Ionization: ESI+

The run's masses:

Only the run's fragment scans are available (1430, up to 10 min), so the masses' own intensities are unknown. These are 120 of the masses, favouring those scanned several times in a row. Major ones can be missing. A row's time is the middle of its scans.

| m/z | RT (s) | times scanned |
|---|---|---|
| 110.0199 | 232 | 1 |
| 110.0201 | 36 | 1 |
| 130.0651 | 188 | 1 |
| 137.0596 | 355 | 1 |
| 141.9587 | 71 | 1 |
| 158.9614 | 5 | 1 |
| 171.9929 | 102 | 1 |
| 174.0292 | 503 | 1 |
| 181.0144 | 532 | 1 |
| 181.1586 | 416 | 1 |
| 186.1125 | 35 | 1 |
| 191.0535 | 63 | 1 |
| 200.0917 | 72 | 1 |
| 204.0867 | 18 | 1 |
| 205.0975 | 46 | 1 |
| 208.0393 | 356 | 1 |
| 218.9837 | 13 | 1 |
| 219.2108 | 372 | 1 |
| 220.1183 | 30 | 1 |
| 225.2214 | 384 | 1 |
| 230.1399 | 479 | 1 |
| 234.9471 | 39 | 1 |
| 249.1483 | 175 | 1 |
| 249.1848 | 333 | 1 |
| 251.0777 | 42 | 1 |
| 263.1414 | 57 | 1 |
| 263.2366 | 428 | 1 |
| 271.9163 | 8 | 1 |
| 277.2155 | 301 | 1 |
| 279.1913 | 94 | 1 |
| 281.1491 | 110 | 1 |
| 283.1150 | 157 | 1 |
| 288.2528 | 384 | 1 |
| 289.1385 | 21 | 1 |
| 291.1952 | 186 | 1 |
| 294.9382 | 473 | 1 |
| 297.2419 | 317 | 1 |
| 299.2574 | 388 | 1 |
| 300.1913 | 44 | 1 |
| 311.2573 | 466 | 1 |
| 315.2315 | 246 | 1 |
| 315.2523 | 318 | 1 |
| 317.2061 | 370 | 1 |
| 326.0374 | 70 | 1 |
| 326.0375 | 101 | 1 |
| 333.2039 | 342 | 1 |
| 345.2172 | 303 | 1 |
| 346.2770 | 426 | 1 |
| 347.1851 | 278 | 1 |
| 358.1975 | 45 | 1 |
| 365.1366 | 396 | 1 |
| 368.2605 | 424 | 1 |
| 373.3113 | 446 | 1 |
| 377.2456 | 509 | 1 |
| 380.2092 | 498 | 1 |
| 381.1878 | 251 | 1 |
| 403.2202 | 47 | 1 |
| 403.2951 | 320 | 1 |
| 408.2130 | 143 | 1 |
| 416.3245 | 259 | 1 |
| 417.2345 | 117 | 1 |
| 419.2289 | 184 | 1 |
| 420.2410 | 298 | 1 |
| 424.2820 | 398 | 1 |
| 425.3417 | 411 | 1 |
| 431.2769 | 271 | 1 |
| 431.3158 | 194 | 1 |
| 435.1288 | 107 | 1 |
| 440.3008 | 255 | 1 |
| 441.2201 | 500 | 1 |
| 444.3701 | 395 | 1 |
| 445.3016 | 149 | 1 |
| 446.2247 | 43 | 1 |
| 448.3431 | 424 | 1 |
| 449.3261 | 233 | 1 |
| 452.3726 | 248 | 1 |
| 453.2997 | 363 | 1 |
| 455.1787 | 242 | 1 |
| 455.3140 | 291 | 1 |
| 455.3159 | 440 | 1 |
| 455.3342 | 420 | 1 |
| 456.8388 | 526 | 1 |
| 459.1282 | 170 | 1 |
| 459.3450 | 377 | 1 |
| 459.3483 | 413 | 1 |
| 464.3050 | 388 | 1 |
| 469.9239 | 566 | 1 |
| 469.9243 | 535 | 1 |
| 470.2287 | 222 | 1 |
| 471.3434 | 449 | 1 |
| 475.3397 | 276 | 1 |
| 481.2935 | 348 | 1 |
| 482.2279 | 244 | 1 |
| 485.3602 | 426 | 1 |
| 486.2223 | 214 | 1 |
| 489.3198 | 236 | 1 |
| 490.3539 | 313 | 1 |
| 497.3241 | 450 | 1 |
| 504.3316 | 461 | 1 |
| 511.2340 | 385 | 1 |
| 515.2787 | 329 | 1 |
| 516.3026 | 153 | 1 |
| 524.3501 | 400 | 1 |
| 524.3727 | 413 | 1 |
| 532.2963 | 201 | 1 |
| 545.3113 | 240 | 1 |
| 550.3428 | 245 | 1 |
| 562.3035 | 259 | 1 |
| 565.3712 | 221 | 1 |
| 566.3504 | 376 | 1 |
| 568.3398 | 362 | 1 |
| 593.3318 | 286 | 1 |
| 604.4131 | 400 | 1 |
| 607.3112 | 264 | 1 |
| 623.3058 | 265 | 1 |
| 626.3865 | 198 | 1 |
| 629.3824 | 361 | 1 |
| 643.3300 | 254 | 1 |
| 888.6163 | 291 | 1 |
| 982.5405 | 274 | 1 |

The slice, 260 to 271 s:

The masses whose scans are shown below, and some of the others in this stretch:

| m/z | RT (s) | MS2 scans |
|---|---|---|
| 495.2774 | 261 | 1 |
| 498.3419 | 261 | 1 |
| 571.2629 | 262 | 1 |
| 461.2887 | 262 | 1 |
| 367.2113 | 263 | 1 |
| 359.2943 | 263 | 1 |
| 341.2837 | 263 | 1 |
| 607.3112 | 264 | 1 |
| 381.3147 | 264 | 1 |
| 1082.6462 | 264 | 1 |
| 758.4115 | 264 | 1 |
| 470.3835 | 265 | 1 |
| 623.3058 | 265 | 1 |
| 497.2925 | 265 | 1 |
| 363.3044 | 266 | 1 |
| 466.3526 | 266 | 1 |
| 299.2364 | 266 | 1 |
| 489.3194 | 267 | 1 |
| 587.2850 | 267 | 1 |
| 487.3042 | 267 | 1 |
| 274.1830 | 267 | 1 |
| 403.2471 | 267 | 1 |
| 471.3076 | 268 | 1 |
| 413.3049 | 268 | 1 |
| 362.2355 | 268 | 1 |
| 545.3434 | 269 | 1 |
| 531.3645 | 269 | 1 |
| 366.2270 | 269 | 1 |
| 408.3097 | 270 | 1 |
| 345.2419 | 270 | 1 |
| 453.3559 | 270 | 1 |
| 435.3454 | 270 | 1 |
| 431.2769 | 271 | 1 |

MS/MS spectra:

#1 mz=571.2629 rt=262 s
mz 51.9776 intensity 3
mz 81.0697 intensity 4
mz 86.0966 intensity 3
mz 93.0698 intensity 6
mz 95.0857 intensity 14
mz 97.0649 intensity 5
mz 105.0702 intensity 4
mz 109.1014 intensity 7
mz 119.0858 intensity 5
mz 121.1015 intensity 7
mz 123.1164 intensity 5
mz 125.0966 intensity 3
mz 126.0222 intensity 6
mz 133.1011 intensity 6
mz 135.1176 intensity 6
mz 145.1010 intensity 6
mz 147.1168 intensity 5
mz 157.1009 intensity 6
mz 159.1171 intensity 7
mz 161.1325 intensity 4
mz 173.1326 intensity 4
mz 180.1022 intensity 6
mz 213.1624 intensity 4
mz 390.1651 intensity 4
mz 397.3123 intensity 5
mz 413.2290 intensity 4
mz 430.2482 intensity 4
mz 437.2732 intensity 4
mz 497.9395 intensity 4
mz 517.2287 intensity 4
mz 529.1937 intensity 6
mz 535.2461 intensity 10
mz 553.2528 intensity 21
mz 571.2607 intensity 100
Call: Tentative formulas, best first: C30H39N2O9+, score 0.19. Precursor loses H2O to 553.2528. Fragments with one fitting formula: 159.1171 C12H15+, 157.1009 C12H13+, 121.1015 C9H13+, 109.1014 C8H13+, 95.0857 C7H11+.

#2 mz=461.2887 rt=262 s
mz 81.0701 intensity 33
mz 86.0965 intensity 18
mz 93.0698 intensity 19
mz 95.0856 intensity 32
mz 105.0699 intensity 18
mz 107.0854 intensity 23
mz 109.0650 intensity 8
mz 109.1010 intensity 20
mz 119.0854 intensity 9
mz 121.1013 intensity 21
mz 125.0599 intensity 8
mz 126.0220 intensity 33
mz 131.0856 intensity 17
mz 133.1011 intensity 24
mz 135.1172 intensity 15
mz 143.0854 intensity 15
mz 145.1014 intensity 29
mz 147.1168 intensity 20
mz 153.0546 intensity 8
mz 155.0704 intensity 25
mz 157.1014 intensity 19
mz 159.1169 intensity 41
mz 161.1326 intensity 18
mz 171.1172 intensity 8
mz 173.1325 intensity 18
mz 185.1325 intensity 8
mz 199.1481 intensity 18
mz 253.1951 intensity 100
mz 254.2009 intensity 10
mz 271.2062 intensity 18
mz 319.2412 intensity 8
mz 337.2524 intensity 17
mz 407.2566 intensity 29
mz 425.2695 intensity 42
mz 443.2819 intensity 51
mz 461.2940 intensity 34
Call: Formula only (level 4): ion C27H41O6+; adduct uncertain.

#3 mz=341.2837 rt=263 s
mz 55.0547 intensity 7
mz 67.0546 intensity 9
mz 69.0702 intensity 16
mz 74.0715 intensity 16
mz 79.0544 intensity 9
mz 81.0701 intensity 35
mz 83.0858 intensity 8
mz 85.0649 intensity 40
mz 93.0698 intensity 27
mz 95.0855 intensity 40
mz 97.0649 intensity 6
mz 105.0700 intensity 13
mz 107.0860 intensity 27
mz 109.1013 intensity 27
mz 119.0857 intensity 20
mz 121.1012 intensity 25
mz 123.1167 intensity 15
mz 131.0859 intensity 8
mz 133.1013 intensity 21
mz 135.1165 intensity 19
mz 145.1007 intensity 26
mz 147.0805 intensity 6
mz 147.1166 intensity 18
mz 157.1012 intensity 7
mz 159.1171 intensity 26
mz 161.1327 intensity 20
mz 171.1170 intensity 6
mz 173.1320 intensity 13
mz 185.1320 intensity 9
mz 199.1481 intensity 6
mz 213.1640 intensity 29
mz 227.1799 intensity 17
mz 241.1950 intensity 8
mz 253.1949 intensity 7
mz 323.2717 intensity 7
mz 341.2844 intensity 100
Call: Ion formula C24H37O+; adduct and structure open. (p = 1.00)

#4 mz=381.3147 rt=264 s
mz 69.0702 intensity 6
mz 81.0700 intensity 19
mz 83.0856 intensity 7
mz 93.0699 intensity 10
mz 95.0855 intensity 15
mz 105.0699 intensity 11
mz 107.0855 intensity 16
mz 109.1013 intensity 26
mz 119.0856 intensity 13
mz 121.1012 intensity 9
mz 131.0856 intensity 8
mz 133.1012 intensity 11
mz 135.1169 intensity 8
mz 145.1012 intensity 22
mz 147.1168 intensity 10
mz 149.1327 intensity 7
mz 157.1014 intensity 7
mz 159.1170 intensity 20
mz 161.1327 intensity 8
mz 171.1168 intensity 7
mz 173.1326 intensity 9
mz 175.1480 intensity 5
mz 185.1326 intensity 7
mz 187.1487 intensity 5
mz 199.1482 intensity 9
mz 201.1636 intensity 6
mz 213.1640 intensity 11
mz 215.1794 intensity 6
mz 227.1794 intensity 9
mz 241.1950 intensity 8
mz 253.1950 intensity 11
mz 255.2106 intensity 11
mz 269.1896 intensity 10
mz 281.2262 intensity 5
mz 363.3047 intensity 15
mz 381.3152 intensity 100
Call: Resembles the [M+H-H2O]+ spectrum of 24-oxocholesterol (LMST01010133) (CC(C)C(=O)CCC(C)C1CCC2C3CC=C4CC(O)CCC4(C)C3CCC12C, m/z 383.3308); the precursor differs by -H2. Ion formula C27H41O+. The formula is firmer than the structure.

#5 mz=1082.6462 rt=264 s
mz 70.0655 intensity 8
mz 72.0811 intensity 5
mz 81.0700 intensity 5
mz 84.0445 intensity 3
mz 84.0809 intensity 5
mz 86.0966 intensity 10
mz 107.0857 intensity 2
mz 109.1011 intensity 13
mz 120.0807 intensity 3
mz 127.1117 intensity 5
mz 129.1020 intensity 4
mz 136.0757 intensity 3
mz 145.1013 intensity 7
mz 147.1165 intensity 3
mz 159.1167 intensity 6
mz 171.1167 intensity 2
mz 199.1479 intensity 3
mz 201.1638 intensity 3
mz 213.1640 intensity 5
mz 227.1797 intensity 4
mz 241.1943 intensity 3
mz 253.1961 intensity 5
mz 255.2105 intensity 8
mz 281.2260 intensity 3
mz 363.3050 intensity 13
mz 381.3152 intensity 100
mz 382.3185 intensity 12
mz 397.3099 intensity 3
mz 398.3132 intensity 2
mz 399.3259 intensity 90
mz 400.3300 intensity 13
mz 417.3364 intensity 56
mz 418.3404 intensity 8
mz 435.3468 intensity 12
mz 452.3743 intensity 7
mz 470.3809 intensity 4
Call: [2M+NH4]+ of C27H48O8S; a weak lead is 5b-Cyprinol sulfate, CC(CCCC(CO)COS(=O)(=O)O)C1CCC2C3C(O)CC4CC(O)CCC4(C)C3CC(O)C12C or something close to it. Another ion of the same compound would help confirm this. (p = 0.63)

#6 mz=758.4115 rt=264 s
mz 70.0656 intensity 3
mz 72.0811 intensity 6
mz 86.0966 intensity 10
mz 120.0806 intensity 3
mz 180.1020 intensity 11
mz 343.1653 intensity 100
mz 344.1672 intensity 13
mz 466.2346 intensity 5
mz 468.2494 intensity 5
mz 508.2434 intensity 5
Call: Fragments with one fitting formula: 86.0966 C5H12N+, 72.0811 C4H10N+.

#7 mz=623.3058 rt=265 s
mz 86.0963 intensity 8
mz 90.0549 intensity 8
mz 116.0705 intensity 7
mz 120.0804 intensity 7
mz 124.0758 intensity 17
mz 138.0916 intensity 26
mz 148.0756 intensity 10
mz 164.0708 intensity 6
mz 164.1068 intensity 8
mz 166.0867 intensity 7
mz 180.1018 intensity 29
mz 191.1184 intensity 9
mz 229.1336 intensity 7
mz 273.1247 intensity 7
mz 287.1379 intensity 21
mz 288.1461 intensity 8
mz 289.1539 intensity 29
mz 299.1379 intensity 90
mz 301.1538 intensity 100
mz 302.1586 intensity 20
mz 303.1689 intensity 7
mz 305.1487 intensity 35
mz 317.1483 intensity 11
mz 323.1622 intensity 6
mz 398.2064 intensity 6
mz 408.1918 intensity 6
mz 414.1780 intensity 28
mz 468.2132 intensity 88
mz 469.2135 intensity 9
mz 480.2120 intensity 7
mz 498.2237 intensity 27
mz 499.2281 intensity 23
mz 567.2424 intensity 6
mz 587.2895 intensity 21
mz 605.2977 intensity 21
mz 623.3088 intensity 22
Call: Likely formula C33H42N4O8 ([M+H]+, ion C33H43N4O8+). (p = 0.89) Class: Tetrapyrroles and derivatives.

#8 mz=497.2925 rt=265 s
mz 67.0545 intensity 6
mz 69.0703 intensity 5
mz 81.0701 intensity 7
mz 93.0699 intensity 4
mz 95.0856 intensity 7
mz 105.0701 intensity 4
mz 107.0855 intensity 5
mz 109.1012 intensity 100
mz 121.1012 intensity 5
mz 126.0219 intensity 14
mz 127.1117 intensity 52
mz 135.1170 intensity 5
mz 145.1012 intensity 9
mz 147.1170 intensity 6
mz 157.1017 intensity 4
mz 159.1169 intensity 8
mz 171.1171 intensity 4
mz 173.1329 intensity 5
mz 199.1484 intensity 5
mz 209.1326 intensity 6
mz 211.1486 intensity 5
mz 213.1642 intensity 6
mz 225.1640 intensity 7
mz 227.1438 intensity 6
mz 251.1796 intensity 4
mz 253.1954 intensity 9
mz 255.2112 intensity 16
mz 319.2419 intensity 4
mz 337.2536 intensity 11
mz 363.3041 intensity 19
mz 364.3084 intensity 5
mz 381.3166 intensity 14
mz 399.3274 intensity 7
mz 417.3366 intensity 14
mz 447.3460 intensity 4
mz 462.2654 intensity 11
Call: Ion formula probably C27H45O6S+. (p = 0.81) Class: Steroids and steroid derivatives.

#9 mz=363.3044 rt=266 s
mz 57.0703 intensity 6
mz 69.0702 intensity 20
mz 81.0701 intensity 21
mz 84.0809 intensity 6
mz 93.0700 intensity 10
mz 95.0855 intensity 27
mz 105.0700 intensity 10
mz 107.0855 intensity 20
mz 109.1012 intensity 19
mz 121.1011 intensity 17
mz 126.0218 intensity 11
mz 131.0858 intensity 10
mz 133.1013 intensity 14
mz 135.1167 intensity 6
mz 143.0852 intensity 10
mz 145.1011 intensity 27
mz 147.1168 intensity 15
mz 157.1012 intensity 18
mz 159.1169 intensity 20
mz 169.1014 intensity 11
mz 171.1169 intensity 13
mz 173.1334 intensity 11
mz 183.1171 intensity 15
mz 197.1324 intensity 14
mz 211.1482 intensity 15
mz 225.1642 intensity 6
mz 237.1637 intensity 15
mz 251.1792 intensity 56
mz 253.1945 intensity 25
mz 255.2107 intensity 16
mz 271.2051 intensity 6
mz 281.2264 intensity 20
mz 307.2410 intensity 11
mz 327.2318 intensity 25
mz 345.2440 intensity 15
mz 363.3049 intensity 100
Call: Precursor loses C4H8 to 307.2410. Fragments with one fitting formula: 159.1169 C12H15+, 145.1011 C11H13+, 107.0855 C8H11+, 95.0855 C7H11+, 81.0701 C6H9+.

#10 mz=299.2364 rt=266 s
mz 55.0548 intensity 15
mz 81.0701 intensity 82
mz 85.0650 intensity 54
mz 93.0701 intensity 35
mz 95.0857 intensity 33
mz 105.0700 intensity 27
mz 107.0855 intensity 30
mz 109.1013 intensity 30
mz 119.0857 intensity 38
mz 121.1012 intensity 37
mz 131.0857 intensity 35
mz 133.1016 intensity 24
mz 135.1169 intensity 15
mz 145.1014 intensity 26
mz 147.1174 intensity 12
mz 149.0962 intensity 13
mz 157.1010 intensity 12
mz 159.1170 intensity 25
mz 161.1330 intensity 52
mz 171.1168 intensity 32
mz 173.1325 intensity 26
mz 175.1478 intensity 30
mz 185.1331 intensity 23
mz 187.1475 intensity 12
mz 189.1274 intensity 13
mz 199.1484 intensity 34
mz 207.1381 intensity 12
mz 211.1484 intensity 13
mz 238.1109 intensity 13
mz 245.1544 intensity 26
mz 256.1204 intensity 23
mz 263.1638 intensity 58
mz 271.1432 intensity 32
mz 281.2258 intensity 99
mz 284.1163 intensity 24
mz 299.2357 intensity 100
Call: [M+H-H2O]+ of C21H32O2; best candidate, uncertain: 5beta-pregnan-3,20-dione, CC(=O)C1CCC2C3CCC4CC(=O)CCC4(C)C3CCC12C. (p = 0.55).
Candidates, with the chance of each:
5beta-pregnan-3,20-dione, CC(=O)C1CCC2C3CCC4CC(=O)CCC4(C)C3CCC12C as [M+H-H2O]+ 55%
C=C1CCCCC1=CC=C1CCCC2(C)C(C(C)=O)CCC12 as [M+H]+ 8%
CC(=O)C1CCC2C3CC=C4C=CCCC4(C)C3CCC12C as [M+H]+ 7%
none of these 30%

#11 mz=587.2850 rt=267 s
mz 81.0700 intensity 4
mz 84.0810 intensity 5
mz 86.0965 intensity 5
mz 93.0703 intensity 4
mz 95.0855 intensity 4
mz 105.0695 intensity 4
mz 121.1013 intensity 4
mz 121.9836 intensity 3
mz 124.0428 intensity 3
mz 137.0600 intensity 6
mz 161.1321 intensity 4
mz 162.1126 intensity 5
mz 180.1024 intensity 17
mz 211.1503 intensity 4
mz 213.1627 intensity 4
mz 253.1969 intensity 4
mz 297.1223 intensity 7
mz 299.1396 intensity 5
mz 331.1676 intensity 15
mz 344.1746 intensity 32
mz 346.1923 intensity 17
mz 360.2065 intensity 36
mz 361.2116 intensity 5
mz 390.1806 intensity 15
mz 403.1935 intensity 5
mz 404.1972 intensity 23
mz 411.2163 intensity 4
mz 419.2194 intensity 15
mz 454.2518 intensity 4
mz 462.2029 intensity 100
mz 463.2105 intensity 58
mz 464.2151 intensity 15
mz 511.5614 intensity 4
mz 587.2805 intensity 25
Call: Likely formula C33H38N4O6 ([M+H]+, ion C33H39N4O6+). (p = 0.88).
Candidates for C33H38N4O6 [M+H]+, with the chance of each:
C=CC1=C(C)C(=O)NC1=CC1=NC(=Cc2[nH]c(CC3NC(=O)C(CC)=C3C)c(C)c2CCC(=O)O)C(CCC(=O)O)=C1C (in silico) 12%
none of these 88%

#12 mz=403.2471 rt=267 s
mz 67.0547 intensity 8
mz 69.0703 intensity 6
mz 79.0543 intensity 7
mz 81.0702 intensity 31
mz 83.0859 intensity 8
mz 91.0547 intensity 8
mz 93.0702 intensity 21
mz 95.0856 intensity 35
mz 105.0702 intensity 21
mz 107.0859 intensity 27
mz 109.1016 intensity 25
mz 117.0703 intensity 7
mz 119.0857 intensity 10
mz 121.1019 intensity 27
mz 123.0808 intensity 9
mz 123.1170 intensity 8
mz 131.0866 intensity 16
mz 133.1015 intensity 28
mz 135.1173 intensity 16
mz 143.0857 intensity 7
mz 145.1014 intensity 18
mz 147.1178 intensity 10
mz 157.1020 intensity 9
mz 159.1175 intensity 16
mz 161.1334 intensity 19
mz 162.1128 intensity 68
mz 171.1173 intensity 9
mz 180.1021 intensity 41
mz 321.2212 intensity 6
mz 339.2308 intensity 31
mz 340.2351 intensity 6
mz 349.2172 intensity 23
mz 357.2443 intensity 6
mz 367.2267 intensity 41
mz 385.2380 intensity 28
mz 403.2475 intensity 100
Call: Ion formula probably C24H35O5+. This scan alone may not settle the call. (p = 0.73).
Candidates for C24H34O5 [M+H]+, with the chance of each:
Bufogenin B, CC12CCC(O)CC1CCC1C2CCC2(C)C(c3ccc(=O)oc3)C(O)CC12O 6%
Telocinobufagin, CC12CCC(O)CC1(O)CCC1C2CCC2(C)C(c3ccc(=O)oc3)CCC12O 5%
none of these 89%

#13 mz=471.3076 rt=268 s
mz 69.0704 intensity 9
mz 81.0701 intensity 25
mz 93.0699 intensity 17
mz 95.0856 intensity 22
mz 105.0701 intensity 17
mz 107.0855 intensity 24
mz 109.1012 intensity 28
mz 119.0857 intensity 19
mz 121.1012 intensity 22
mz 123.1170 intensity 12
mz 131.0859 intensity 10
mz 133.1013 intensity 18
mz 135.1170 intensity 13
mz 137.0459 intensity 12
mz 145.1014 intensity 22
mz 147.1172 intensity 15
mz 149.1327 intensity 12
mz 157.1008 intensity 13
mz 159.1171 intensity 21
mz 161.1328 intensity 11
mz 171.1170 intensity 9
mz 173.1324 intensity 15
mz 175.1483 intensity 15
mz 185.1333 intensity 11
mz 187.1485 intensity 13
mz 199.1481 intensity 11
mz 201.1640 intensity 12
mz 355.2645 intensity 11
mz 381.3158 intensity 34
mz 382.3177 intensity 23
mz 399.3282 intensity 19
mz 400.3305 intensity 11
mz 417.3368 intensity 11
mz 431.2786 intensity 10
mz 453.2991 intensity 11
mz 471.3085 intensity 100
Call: Ion formula probably C29H43O5+. This scan alone may not settle the call. (p = 0.62)

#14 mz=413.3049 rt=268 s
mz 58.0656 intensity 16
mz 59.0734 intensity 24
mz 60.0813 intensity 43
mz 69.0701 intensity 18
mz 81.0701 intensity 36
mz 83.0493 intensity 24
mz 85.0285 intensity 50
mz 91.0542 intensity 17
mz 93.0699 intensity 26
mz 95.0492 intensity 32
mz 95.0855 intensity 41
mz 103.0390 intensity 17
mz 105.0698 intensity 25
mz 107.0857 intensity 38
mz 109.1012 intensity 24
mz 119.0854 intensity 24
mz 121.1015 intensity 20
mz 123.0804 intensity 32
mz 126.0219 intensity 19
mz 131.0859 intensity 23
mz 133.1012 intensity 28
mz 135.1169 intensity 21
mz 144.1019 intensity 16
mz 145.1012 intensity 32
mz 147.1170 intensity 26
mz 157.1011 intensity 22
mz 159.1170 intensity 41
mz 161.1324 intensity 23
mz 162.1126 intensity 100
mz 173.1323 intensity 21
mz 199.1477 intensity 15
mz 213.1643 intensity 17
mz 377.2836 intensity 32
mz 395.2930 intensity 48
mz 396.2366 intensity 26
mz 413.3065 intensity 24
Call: Ion formula probably C27H41O3+. (p = 0.82)

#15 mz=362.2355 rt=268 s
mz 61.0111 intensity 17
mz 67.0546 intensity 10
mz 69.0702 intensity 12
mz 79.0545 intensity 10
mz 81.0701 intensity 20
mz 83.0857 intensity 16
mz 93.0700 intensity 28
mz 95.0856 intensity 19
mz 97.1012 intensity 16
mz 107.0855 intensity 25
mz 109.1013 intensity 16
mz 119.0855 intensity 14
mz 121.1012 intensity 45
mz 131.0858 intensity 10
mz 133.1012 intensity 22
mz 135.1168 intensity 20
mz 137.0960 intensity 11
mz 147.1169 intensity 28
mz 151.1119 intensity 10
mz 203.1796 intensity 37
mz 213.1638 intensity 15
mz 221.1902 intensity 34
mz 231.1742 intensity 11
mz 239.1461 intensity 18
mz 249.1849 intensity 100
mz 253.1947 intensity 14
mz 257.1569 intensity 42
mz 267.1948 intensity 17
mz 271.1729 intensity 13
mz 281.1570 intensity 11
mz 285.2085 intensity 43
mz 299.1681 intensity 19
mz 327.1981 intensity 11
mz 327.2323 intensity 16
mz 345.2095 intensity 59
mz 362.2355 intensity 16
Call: Ion formula probably C18H36NO4S+. (p = 0.78)

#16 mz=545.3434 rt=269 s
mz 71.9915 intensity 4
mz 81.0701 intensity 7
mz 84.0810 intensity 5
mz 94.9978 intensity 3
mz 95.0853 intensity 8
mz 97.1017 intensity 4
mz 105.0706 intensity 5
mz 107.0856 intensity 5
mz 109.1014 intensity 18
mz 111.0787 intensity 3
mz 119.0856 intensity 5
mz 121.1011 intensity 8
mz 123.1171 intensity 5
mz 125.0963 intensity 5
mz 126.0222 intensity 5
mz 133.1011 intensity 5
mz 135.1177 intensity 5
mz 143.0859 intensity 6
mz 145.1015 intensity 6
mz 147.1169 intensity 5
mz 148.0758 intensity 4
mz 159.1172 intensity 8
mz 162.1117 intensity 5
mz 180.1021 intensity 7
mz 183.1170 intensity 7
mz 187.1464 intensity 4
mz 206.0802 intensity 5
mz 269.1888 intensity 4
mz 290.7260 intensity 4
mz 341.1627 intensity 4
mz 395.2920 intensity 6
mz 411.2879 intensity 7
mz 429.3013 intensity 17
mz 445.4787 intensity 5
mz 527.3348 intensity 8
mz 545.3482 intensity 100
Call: Tentative formulas, best first: C27H49N2O9+, score 0.73; C28H53N2O4S2+, score 0.11. If right, neutral C27H48N2O9, [M+H]+. Precursor loses H2O to 527.3348. Fragments with one fitting formula: 159.1172 C12H15+, 121.1011 C9H13+, 109.1014 C8H13+, 95.0853 C7H11+, 81.0701 C6H9+.

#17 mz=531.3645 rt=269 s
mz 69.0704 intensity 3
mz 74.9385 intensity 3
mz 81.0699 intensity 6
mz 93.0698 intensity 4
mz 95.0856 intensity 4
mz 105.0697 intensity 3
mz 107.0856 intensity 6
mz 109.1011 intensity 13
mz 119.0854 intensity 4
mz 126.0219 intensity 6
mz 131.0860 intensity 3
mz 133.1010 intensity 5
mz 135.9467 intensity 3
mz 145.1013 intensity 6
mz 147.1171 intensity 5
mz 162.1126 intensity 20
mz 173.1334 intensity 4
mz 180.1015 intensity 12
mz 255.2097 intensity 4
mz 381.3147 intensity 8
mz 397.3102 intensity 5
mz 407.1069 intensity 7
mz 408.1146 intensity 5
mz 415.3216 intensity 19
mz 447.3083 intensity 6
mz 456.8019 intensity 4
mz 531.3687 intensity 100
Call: Fragments with one fitting formula: 145.1013 C11H13+, 133.1010 C10H13+, 109.1011 C8H13+, 107.0856 C8H11+, 81.0699 C6H9+.

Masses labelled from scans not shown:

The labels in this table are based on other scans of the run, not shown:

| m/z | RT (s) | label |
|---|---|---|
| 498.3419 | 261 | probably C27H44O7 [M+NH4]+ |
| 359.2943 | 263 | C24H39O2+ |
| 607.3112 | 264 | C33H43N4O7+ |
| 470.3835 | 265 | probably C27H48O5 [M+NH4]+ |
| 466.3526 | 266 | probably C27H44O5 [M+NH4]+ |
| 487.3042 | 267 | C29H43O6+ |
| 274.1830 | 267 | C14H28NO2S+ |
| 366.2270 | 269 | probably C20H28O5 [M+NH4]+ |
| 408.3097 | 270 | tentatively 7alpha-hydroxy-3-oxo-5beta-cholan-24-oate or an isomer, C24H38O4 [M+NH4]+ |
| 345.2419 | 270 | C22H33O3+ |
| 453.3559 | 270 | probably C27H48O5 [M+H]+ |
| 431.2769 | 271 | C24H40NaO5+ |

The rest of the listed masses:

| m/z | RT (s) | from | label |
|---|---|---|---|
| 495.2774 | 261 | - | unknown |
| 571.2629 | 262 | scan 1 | unknown |
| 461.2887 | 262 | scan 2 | C27H41O6+ |
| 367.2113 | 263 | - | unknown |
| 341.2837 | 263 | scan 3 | C24H37O+ |
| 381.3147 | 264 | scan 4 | C27H41O+ |
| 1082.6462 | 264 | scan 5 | tentatively 5b-Cyprinol sulfate or an isomer, C27H48O8S [2M+NH4]+ |
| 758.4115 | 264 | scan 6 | unknown |
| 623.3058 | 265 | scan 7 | probably C33H42N4O8 [M+H]+ |
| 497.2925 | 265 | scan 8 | tentatively C27H45O6S+ |
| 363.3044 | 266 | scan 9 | unknown |
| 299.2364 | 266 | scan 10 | tentatively 5beta-pregnan-3,20-dione, C21H32O2 [M+H-H2O]+ |
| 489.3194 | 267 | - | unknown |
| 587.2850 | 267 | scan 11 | probably C33H38N4O6 [M+H]+ |
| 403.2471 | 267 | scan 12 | tentatively C24H35O5+ |
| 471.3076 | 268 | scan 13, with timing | tentatively C29H43O5+, though it may just be [M+Na]+ of the molecule that gives 466.3526 (C27H44O5) |
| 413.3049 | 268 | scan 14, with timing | probably [M+H-2H2O]+ of the molecule that gives 466.3526 (C27H44O5) |
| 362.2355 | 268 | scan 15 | tentatively C18H36NO4S+ |
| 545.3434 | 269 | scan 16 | unknown |
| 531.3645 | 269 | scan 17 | unknown |
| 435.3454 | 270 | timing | probably [M+H-H2O]+ of the molecule that gives 453.3559 (C27H48O5) |

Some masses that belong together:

- At 266 s, 2 masses probably come from one molecule, C27H44O5: 466.3526 [M+NH4]+ and 413.3049 [M+H-2H2O]+.
- At 270 s, 2 masses probably come from one molecule, C27H48O5: 453.3559 [M+H]+ and 435.3454 [M+H-H2O]+.